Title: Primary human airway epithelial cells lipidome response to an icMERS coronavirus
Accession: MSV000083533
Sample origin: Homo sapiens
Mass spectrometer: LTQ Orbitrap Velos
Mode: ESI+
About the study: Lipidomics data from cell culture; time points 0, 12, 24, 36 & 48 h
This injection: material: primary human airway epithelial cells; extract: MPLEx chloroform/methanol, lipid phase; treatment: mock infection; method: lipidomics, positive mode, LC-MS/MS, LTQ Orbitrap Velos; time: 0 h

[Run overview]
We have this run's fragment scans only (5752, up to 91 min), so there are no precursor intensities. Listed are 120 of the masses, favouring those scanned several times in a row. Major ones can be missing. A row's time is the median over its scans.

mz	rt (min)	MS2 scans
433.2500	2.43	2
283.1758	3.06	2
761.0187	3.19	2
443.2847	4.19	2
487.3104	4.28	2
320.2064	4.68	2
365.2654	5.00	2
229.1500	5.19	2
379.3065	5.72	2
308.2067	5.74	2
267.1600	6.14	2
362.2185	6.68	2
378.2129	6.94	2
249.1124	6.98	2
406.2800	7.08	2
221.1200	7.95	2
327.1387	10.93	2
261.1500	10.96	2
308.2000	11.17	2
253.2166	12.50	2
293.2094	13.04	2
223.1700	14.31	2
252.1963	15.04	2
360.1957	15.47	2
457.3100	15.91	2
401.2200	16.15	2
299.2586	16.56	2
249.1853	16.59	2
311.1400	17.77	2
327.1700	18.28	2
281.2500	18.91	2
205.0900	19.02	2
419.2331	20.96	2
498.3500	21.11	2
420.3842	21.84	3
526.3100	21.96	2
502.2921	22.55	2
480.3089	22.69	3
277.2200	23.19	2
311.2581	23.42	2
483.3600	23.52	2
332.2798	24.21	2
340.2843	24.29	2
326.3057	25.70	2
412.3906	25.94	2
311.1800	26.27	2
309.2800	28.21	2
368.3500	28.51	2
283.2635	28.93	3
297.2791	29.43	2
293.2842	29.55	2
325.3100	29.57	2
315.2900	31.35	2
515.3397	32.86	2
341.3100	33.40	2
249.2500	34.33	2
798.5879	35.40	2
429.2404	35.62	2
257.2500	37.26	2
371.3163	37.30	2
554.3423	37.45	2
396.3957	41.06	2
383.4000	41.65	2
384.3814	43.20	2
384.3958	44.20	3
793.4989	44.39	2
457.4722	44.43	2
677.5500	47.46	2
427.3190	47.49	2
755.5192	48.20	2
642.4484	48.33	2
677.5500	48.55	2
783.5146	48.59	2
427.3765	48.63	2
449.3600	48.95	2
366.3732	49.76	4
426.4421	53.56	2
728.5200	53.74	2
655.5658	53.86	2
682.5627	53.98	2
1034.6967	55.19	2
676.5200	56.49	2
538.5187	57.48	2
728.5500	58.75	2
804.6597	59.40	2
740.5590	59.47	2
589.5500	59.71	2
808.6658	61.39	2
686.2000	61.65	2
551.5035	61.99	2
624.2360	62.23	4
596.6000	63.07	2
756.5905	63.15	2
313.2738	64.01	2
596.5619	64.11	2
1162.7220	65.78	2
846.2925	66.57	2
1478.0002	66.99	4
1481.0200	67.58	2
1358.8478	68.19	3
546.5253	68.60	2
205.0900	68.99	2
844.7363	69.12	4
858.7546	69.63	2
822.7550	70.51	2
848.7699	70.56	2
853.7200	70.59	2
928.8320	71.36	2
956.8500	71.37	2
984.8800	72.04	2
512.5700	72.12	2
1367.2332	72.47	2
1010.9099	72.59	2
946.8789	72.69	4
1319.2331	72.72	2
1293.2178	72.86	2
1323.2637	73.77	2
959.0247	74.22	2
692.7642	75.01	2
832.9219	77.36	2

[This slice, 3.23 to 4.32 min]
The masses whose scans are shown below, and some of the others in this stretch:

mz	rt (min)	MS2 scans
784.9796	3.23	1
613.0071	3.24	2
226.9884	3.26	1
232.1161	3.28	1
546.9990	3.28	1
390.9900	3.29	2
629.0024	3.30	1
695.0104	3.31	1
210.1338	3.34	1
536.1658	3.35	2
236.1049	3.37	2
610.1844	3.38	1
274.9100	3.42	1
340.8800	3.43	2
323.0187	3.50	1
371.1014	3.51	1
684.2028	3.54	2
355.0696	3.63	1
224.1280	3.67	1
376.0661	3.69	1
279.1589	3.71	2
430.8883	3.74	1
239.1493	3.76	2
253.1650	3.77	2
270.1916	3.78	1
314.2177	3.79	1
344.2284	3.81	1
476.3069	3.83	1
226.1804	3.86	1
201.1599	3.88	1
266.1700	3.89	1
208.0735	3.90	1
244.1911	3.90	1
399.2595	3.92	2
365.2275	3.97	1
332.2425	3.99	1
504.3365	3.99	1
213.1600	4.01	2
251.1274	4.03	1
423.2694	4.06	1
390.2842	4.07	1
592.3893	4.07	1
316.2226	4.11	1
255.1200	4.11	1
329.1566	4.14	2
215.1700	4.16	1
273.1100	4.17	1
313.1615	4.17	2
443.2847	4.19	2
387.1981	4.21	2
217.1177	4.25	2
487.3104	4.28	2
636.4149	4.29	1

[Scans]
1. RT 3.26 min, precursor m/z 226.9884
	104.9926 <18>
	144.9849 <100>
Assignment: Reads as inorganic or metal-containing ion.

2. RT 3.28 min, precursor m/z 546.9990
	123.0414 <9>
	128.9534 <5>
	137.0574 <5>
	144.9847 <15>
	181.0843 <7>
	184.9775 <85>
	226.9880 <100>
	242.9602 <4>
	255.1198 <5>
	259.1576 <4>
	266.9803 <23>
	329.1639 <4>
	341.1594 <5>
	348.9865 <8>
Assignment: Reads as inorganic or metal-containing ion.

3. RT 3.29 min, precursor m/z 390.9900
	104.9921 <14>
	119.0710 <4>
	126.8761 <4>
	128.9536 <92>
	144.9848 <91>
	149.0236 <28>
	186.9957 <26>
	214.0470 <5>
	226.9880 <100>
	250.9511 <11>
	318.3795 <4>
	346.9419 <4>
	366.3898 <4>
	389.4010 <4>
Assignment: Reads as inorganic or metal-containing ion.

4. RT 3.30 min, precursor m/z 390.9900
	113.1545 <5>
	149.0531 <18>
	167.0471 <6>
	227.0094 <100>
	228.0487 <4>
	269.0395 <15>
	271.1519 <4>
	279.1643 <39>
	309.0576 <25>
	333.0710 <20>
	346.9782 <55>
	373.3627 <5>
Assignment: Reads as inorganic or metal-containing ion. A better scan would help confirm this.

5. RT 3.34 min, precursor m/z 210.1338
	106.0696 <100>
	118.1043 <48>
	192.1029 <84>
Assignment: Tentative composition C8H20NO5+. A better scan would help confirm this. Some main peaks are unassigned, so the spectrum may be mixed.

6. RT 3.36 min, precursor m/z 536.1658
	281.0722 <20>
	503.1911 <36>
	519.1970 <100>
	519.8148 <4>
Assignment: Reads as siloxane background ion. A better scan would help confirm this.

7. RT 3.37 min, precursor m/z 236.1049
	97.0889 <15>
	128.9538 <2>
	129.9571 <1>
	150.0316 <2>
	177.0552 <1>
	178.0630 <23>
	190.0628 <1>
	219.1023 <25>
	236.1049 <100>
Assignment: Ranked ion formulas (unconfirmed): C9H19NO4P+, score 0.17; C14H15NNaO+, score 0.11.

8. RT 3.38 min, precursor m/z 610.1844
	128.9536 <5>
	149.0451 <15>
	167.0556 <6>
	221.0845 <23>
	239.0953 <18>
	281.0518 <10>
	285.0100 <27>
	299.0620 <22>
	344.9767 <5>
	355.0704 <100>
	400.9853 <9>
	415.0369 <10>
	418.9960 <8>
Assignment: Reads as siloxane background ion.

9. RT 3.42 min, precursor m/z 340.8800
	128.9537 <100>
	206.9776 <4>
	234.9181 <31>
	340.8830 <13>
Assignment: Reads as inorganic or metal-containing ion. A better scan would help confirm this.

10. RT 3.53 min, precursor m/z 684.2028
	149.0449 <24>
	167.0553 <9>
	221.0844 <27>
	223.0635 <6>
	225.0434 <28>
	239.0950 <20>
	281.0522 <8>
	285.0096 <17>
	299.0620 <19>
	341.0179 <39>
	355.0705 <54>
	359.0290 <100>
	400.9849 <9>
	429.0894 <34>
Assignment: Reads as siloxane background ion.

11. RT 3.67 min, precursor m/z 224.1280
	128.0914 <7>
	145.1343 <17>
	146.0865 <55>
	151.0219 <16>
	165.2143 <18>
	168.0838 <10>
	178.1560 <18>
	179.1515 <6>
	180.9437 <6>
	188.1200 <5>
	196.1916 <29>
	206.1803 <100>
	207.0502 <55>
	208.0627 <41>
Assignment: Tentative composition C12H18NO3+. A better scan would help confirm this. Some main peaks are unassigned, so the spectrum may be mixed.

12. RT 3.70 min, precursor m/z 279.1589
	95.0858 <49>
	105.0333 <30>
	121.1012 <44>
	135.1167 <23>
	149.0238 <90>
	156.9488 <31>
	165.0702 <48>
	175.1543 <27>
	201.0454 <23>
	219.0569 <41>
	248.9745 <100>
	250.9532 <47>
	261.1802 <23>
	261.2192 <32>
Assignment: Peaks explained: 149.0238 C8H5O3+, 95.0858 C7H11+. C16H23O4+; most likely C16H22O4 as [M+H]+. No structure assigned.

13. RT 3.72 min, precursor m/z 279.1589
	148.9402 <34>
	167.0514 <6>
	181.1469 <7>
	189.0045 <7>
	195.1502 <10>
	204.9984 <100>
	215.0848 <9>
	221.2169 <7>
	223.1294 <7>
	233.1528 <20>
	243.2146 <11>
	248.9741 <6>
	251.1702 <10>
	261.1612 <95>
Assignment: Tentative composition C16H23O4+. Some main peaks are unassigned, so the spectrum may be mixed.

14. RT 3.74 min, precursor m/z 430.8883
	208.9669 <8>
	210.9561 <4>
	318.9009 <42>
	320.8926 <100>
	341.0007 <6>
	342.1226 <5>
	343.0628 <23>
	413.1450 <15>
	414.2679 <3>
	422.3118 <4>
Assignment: Reads as inorganic or metal-containing ion. A better scan would help confirm this.

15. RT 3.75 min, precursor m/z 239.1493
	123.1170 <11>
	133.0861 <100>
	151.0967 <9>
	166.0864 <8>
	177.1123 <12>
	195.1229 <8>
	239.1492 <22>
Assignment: Tentatively pentaethylene glycol, OCCOCCOCCOCCOCCO (C10H22O6, [M+H]+). Likely class: Organooxygen compounds.
Ranked candidates for C10H22O6 [M+H]+:
  0.69 pentaethylene glycol, OCCOCCOCCOCCOCCO
  0.31 something else

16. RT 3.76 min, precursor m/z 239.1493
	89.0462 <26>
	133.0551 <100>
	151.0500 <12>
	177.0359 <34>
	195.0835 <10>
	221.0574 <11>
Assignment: Ion formula C10H23O6+; adduct and structure open. A better scan would help confirm this. Some main peaks are unassigned, so the spectrum may be mixed.

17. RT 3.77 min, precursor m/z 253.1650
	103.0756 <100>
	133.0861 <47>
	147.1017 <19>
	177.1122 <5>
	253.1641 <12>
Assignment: Assigned ions: 177.1122 C8H17O4+, 147.1017 C7H15O3+, 133.0861 C6H13O3+, 103.0756 C5H11O2+. Tentatively 2,5,8,11,14-Pentaoxahexadecan-16-ol, COCCOCCOCCOCCOCCO (C11H24O6, [M+H]+). Likely class: Organooxygen compounds.
Ranked candidates for C11H24O6 [M+H]+:
  0.60 2,5,8,11,14-Pentaoxahexadecan-16-ol, COCCOCCOCCOCCOCCO
  0.40 something else

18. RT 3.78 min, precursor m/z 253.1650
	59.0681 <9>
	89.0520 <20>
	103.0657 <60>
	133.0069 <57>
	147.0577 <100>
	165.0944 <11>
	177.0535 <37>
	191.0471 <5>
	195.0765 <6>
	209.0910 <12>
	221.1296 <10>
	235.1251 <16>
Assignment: Ion formula C11H25O6+; adduct and structure open. A better scan would help confirm this. Some main peaks are unassigned, so the spectrum may be mixed.

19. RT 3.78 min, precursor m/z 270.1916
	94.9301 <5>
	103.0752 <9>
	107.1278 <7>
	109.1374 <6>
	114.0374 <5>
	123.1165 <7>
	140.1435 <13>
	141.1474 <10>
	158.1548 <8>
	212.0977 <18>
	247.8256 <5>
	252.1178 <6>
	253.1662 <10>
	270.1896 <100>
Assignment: Appears at about the same time as scan 17, and together they fit one molecule, C11H24O6, as [M+H]+ there and [M+NH4]+ here. That would make the ion C11H28NO6+.

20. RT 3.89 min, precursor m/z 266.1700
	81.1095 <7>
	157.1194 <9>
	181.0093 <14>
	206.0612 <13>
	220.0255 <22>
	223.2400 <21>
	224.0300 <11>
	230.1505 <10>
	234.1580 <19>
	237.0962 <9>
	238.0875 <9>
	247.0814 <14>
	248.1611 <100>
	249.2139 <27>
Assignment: Ranked ion formulas (unconfirmed): C10H24N3O5+, score 0.19.

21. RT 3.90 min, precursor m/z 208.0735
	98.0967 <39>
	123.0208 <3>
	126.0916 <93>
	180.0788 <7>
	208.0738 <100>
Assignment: Ranked ion formulas (unconfirmed): C7H15NO4P+, score 0.44. Fragments with one fitting formula: 98.0967 C6H12N+.

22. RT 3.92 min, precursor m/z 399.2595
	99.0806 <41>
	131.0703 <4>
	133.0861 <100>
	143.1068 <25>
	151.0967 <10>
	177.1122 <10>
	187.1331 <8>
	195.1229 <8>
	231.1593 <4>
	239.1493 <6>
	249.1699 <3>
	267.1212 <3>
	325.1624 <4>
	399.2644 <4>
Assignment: Ranked ion formulas (unconfirmed): C18H39O9+, score 0.77; C19H35N4O5+, score 0.19. The first would be C18H38O9 as [M+H]+.

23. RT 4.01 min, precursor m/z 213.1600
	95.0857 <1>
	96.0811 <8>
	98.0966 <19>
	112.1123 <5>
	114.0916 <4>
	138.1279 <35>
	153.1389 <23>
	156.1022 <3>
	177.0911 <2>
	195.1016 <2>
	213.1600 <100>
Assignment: Tentative composition C11H21N2O2+.

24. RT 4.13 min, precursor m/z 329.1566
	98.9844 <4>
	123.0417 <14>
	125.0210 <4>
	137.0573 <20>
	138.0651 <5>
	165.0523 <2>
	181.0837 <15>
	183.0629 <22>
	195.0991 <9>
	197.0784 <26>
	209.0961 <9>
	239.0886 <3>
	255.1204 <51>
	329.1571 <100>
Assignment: Tentative composition C14H26NaO7+. A better scan would help confirm this.

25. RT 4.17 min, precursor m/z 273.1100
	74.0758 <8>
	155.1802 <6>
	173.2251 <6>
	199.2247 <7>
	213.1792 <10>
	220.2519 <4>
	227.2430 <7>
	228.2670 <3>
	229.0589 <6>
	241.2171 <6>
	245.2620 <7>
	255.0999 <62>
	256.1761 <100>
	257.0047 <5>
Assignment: Tentative composition C14H18NaO4+. This ion alone may not settle the call.

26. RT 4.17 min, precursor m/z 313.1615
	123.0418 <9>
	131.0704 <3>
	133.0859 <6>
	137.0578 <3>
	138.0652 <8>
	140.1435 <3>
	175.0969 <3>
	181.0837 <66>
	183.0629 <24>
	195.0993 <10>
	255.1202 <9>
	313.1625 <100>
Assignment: C14H26NaO6+; most likely C14H26O6 as [M+Na]+. No structure assigned.

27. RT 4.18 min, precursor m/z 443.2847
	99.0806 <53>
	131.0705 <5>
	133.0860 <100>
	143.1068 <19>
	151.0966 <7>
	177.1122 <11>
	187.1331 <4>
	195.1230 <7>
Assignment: Assigned product ions: 133.0860 C6H13O3+, 99.0806 C6H11O+. C20H43O10+; most likely C20H42O10 as [M+H]+. No structure assigned. Likely class: Organooxygen compounds.
Ranked candidates for C20H42O10 [M+H]+:
  0.19 OCCOCCOCCOCCOCCCCOCCOCCOCCOCCO
  0.81 something else

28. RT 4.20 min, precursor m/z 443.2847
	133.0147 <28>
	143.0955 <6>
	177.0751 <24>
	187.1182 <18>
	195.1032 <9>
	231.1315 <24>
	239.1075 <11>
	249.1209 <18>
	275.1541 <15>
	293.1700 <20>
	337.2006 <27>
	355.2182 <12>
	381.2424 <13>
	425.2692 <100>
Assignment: Tentative composition C20H43O10+. A better scan would help confirm this. Some main peaks are unassigned, so the spectrum may be mixed.

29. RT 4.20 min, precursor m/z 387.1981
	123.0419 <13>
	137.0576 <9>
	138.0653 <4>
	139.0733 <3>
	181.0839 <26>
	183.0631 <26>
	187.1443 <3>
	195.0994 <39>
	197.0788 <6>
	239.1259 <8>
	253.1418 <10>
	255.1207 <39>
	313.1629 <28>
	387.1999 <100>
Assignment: C17H32NaO8+; most likely C17H32O8 as [M+Na]+. No structure assigned.

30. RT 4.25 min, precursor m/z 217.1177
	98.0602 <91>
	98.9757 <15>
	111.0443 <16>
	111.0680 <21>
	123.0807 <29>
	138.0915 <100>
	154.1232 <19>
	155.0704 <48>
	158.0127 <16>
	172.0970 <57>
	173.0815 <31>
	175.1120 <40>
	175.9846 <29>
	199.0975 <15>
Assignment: Ion formula C9H17N2O4+; adduct and structure open.

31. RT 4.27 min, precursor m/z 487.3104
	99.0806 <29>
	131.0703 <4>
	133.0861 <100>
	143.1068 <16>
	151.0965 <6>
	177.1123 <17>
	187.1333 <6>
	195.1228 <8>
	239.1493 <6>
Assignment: Assigned product ions: 177.1123 C8H17O4+, 133.0861 C6H13O3+, 99.0806 C6H11O+. Tentatively OCCOCCOCCOCCOCCCCOCCOCCOCCOCCOCCO (C22H46O11, [M+H]+).
Ranked candidates for C22H46O11 [M+H]+:
  0.66 OCCOCCOCCOCCOCCCCOCCOCCOCCOCCOCCO
  0.34 something else

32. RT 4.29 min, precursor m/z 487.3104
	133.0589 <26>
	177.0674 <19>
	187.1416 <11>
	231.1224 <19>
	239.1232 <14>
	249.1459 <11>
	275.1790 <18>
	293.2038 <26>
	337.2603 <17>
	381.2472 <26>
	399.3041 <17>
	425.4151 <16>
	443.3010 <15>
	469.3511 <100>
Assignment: Tentative composition C22H47O11+. A better scan would help confirm this. Some main peaks are unassigned, so the spectrum may be mixed.

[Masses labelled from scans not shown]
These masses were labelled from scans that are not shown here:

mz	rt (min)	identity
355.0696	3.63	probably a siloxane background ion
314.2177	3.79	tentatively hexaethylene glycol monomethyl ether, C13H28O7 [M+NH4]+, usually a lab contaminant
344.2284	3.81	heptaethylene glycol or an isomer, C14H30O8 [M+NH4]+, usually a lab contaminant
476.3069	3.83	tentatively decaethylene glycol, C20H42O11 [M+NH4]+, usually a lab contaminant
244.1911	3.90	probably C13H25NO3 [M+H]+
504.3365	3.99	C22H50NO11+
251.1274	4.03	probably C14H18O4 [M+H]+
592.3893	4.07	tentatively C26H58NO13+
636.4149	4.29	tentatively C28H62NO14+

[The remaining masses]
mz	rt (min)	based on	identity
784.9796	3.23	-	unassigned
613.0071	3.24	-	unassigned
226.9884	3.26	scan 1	probably an inorganic or metal-containing ion
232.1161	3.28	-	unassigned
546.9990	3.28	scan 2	probably an inorganic or metal-containing ion
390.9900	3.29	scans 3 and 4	probably an inorganic or metal-containing ion
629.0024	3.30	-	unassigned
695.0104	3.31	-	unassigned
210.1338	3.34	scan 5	tentatively C8H20NO5+ (the spectrum may be mixed)
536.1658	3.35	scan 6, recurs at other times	probably a siloxane background ion (perhaps background, or a peak's tail)
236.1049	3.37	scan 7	unassigned
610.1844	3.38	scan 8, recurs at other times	probably a siloxane background ion (perhaps background, or a peak's tail)
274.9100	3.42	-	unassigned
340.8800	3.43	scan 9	probably an inorganic or metal-containing ion
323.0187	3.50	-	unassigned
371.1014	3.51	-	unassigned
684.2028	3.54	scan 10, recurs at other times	probably a siloxane background ion (perhaps background, or a peak's tail)
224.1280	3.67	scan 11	tentatively C12H18NO3+ (the spectrum may be mixed)
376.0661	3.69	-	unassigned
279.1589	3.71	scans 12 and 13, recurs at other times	probably C16H22O4 [M+H]+ (perhaps background, or a peak's tail)
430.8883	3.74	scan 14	probably an inorganic or metal-containing ion
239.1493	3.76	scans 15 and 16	tentatively pentaethylene glycol, C10H22O6 [M+H]+, usually a lab contaminant
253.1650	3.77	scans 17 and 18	tentatively 2,5,8,11,14-Pentaoxahexadecan-16-ol, C11H24O6 [M+H]+, usually a lab contaminant
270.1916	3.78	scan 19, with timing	probably [M+NH4]+ of the molecule that gives 253.1650 (tentatively 2,5,8,11,14-Pentaoxahexadecan-16-ol), usually a lab contaminant
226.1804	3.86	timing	probably [M+H-H2O]+ of the molecule that gives 244.1911 (C13H25NO3)
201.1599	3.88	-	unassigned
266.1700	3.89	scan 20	unassigned
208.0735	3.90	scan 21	unassigned
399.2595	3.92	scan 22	unassigned
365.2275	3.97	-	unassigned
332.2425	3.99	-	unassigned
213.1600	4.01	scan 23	tentatively C11H21N2O2+
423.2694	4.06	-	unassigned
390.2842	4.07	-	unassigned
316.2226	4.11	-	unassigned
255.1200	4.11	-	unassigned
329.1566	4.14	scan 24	tentatively C14H26NaO7+
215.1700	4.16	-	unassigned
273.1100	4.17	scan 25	tentatively C14H18NaO4+
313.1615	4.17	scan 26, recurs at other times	probably C14H26O6 [M+Na]+ (perhaps background, or a peak's tail)
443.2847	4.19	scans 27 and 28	probably C20H42O10 [M+H]+
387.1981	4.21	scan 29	probably C17H32O8 [M+Na]+
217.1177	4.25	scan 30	C9H17N2O4+
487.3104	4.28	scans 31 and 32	tentatively OCCOCCOCCOCCOCCCCOCCOCCOCCOCCOCCO, C22H46O11 [M+H]+, usually a lab contaminant

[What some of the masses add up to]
- At 3.77 min, 2 masses probably come from one molecule, tentatively 2,5,8,11,14-Pentaoxahexadecan-16-ol (C11H24O6), usually a lab contaminant: 253.1650 [M+H]+ and 270.1916 [M+NH4]+.
- At 3.90 min, 2 masses probably come from one molecule, C13H25NO3: 244.1911 [M+H]+ and 226.1804 [M+H-H2O]+.